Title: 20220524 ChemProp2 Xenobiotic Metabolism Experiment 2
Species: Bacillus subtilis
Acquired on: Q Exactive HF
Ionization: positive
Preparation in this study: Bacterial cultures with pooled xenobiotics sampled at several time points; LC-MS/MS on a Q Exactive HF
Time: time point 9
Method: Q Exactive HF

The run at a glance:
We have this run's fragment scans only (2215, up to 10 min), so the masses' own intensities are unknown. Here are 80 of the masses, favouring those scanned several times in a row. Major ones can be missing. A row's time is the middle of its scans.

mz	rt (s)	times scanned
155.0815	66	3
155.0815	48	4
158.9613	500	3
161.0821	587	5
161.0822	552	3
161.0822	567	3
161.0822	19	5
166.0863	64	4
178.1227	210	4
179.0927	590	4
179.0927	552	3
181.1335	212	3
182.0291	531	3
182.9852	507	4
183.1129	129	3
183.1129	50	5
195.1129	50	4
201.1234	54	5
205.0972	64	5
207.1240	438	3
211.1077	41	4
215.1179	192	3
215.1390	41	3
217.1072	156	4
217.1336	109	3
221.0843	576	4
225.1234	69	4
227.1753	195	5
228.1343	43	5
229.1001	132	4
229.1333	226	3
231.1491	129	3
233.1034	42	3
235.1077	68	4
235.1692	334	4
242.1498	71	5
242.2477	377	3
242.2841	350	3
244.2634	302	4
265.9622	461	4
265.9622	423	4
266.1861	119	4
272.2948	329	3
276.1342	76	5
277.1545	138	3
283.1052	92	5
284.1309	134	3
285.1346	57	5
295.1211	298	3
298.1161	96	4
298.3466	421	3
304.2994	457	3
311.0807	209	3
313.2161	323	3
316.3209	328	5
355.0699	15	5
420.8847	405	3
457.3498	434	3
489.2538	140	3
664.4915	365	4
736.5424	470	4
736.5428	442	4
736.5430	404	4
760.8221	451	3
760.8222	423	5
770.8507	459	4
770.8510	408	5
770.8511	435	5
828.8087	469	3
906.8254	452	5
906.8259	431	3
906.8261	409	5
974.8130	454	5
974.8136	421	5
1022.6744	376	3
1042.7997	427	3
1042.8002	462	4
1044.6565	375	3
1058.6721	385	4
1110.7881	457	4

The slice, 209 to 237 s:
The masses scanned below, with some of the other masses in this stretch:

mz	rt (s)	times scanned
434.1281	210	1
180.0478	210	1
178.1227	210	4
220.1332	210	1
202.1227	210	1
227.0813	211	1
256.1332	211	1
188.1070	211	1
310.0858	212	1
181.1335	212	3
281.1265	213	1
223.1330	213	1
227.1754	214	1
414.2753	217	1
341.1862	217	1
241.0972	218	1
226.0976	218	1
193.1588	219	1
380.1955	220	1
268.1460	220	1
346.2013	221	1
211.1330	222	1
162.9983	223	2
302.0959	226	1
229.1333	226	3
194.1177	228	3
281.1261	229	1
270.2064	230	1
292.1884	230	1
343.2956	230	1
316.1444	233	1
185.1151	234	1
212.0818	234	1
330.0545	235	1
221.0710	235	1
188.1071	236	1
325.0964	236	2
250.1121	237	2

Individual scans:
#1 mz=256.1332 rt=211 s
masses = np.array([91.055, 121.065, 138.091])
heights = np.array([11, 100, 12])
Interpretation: Tentatively N-[2-(4-hydroxyphenyl)ethyl]-2-phenylacetamide, O=C(Cc1ccccc1)NCCc1ccc(O)cc1 (C16H17NO2, [M+H]+).
Peak formulas, by exact mass:
138.091: C8H12NO+ loss of C8H6O
121.065: C8H9O+ loss of C8H9NO
91.055: C7H7+ loss of C9H11NO2
Possible structures for C16H17NO2 [M+H]+ (probability):
N-[2-(4-hydroxyphenyl)ethyl]-2-phenylacetamide, O=C(Cc1ccccc1)NCCc1ccc(O)cc1 (0.68)
other (0.32)

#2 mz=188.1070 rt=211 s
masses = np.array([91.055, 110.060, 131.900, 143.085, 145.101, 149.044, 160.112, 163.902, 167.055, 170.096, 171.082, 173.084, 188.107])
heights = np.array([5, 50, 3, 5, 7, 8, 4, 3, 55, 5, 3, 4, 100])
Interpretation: Ion formula C12H14NO+; adduct and structure open. A better scan would help confirm this.

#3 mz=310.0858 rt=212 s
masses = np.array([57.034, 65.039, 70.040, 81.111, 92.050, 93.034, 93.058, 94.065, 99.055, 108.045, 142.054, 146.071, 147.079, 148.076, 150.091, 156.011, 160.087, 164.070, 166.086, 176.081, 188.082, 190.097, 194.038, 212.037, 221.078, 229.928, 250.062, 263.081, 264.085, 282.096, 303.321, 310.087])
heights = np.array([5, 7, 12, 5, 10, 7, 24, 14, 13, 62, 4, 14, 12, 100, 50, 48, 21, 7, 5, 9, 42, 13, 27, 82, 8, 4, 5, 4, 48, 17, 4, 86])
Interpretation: Tentatively CCC(=O)Nc1ccc(S(=O)(=O)Nc2cc(C)on2)cc1 (C13H15N3O4S, [M+H]+). Class: Benzene and substituted derivatives.
Peak formulas, by exact mass:
310.087: C13H16N3O4S+ precursor
212.037: C9H10NO3S+ loss of C4H6N2O
194.038: C8H8N3OS+ loss of C5H8O3
190.097: C10H12N3O+ loss of C3H4O3S
188.082: C10H10N3O+ loss of C3H6O3S
176.081: C9H10N3O+ loss of C4H6O3S
166.086: C9H12NO2+ loss of C4H4N2O2S
164.070: C9H10NO2+ loss of C4H6N2O2S
160.087: C9H10N3+ loss of C4H6O4S
156.011: C6H6NO2S+ loss of C7H10N2O2
150.091: C9H12NO+ loss of C4H4N2O3S
148.076: C9H10NO+ loss of C4H6N2O3S
147.079: C8H9N3+•
146.071: C8H8N3+ loss of C5H8O4S
108.045: C6H6NO+
99.055: C4H7N2O+
94.065: C6H8N+
93.058: C6H7N+•
93.034: C6H5O+
92.050: C6H6N+
65.039: C5H5+
57.034: C3H5O+
Possible structures for C13H15N3O4S [M+H]+ (probability):
CCC(=O)Nc1ccc(S(=O)(=O)Nc2cc(C)on2)cc1 (0.69)
other (0.31)

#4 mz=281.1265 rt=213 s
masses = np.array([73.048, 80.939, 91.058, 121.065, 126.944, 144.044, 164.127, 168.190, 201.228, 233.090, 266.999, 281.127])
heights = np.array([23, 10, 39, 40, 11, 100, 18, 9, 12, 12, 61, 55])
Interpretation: Fragments with one fitting formula: 144.044 C9H6NO+, 121.065 C8H9O+.

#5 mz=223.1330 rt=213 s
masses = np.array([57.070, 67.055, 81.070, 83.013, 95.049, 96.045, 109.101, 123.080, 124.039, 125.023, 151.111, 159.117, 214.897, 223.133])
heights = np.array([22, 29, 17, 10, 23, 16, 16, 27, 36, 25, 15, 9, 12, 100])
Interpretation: Ion formula probably C13H19O3+.
Peak formulas, by exact mass:
223.133: C13H19O3+ precursor
159.117: C12H15+ loss of CH2O2 + H2O
125.023: C6H5O3+ loss of C7H14
123.080: C8H11O+ loss of C5H8O2
109.101: C8H13+ loss of C5H6O3
95.049: C6H7O+ loss of C7H12O2
83.013: C4H3O2+ loss of C9H16O
81.070: C6H9+ loss of C7H10O3
67.055: C5H7+ loss of C8H12O3
57.070: C4H9+ loss of C9H10O3

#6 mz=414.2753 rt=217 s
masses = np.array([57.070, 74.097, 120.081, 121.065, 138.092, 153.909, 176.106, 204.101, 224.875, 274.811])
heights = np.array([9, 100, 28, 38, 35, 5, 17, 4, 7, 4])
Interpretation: Fragments with one fitting formula: 138.092 C8H12NO+, 121.065 C8H9O+, 120.081 C8H10N+. Commonly read as 120.081 (phenylalanine immonium), though other structures fit.

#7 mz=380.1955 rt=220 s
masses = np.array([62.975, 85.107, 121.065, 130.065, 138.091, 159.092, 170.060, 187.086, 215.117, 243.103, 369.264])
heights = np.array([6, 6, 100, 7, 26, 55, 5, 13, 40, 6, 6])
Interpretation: Fragments with one fitting formula: 159.092 C10H11N2+, 138.091 C8H12NO+, 130.065 C9H8N+, 121.065 C8H9O+. Commonly read as 159.092 (tryptophan immonium), though other structures fit.

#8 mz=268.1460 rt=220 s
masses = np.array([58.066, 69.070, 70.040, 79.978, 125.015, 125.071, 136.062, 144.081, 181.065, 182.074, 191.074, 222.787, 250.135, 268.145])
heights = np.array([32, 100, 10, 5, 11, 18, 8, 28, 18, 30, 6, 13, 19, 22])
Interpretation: Losses from the precursor: H2O to 250.135. Fragments with one fitting formula: 144.081 C10H10N+, 125.071 C6H9N2O+, 70.040 C2H4N3+.

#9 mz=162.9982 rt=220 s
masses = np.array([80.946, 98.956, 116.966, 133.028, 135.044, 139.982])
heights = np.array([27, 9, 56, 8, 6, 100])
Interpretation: Likely inorganic or metal-containing ion.

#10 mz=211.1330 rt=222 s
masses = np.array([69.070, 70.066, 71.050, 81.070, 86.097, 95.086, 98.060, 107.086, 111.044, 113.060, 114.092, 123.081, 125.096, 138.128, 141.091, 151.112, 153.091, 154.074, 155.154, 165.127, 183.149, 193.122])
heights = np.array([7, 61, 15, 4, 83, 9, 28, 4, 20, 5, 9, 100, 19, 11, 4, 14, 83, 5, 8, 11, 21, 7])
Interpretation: Losses from the precursor: CH2O2 to 165.127, C2H4O2 to 151.112. Fragments with one fitting formula: 165.127 C11H17O+, 151.112 C10H15O+, 138.128 C9H16N+, 125.096 C8H13O+, 123.081 C8H11O+, 111.044 C6H7O2+, 95.086 C7H11+, 86.097 C5H12N+. Commonly read as 86.097 (leucine or isoleucine immonium), though other structures fit.

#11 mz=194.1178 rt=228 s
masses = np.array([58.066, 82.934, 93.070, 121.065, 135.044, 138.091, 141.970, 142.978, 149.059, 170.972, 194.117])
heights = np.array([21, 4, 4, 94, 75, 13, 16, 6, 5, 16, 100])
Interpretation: Ion C11H16NO2+, likely [M+H]+ of C11H15NO2; structure open.
Peak formulas, by exact mass:
194.117: C11H16NO2+ precursor
149.059: C9H9O2+ loss of C2H7N
138.091: C8H12NO+ loss of C3H4O
135.044: C8H7O2+ loss of C3H9N
121.065: C8H9O+ loss of C3H7NO
93.070: C7H9+ loss of C4H7NO2
58.066: C3H8N+ loss of C8H8O2

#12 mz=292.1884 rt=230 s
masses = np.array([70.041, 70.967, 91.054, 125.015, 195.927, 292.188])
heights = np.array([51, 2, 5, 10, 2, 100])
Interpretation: Ion C15H27NNaO3+, likely [M+Na]+ of C15H27NO3; structure open. This ion alone may not settle the call.
Peak formulas, by exact mass:
292.188: C15H27NNaO3+ precursor
91.054: C7H7+

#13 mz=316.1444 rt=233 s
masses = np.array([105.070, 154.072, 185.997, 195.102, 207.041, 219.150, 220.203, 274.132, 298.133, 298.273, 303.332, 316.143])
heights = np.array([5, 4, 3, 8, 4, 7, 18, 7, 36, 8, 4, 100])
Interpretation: Losses from the precursor: H2O to 298.133. Fragments with one fitting formula: 105.070 C8H9+.

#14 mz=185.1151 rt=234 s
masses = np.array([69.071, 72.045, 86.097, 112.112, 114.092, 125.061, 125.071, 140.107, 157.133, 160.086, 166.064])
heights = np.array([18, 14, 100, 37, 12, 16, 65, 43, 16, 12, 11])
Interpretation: Fragments with one fitting formula: 140.107 C8H14NO+, 125.071 C6H9N2O+, 114.092 C6H12NO+, 112.112 C7H14N+.

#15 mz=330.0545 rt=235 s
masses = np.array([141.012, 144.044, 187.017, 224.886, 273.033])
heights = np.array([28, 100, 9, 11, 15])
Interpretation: [M+H]+ of C15H11N3O4S, probably Indolokine A3, O=C(O)CNC(=O)c1csc(C(=O)c2c[nH]c3ccccc23)n1. Class: Carboxylic acids and derivatives.
Peak formulas, by exact mass:
273.033: C13H9N2O3S+ loss of C2H3NO
144.044: C9H6NO+ loss of C6H6N2O3S
141.012: C5H5N2OS+ loss of C10H7NO3
Possible structures for C15H11N3O4S [M+H]+ (probability):
Indolokine A3, O=C(O)CNC(=O)c1csc(C(=O)c2c[nH]c3ccccc23)n1 (0.75)
other (0.25)

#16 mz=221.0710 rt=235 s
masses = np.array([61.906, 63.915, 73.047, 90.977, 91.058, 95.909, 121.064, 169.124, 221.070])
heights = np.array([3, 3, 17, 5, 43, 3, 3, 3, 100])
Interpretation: Ion formula probably C14H9N2O+.

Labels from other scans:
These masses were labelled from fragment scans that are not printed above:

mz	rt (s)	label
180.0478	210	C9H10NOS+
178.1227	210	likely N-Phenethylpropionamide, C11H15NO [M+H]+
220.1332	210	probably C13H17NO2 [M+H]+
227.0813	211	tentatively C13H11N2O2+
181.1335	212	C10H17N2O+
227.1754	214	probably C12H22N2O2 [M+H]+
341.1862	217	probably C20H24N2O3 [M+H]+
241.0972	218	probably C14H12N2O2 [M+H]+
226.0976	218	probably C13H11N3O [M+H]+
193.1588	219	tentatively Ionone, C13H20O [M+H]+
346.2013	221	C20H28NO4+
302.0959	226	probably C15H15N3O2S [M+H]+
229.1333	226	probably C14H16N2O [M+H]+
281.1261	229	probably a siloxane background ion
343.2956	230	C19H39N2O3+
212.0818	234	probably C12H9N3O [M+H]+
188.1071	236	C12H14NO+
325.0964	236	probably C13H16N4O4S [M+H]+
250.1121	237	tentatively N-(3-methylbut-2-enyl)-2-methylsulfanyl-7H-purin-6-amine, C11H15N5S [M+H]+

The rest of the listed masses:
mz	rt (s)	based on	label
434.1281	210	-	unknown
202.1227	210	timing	probably [M+H-H2O]+ of the molecule that gives 220.1332 (C13H17NO2)
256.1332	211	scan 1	tentatively N-[2-(4-hydroxyphenyl)ethyl]-2-phenylacetamide, C16H17NO2 [M+H]+
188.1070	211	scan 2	probably C12H14NO+
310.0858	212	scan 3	tentatively CCC(=O)Nc1ccc(S(=O)(=O)Nc2cc(C)on2)cc1, C13H15N3O4S [M+H]+
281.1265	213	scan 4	unknown
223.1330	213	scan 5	tentatively C13H19O3+
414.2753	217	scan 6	unknown
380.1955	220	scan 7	unknown
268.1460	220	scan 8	unknown
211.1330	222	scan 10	unknown
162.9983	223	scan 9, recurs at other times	probably an inorganic or metal-containing ion (perhaps background, or a peak's tail)
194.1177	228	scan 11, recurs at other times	probably C11H15NO2 [M+H]+ (perhaps background, or a peak's tail)
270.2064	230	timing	probably [M+H]+ of the molecule that gives 292.1884 (C15H27NO3)
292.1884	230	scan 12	probably C15H27NO3 [M+Na]+
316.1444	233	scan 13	unknown
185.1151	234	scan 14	unknown
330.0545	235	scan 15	likely Indolokine A3, C15H11N3O4S [M+H]+
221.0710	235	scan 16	tentatively C14H9N2O+

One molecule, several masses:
- At 210 s, 2 masses probably come from one molecule, C13H17NO2: 220.1332 [M+H]+ and 202.1227 [M+H-H2O]+.
- At 230 s, 2 masses probably come from one molecule, C15H27NO3: 292.1884 [M+Na]+ and 270.2064 [M+H]+.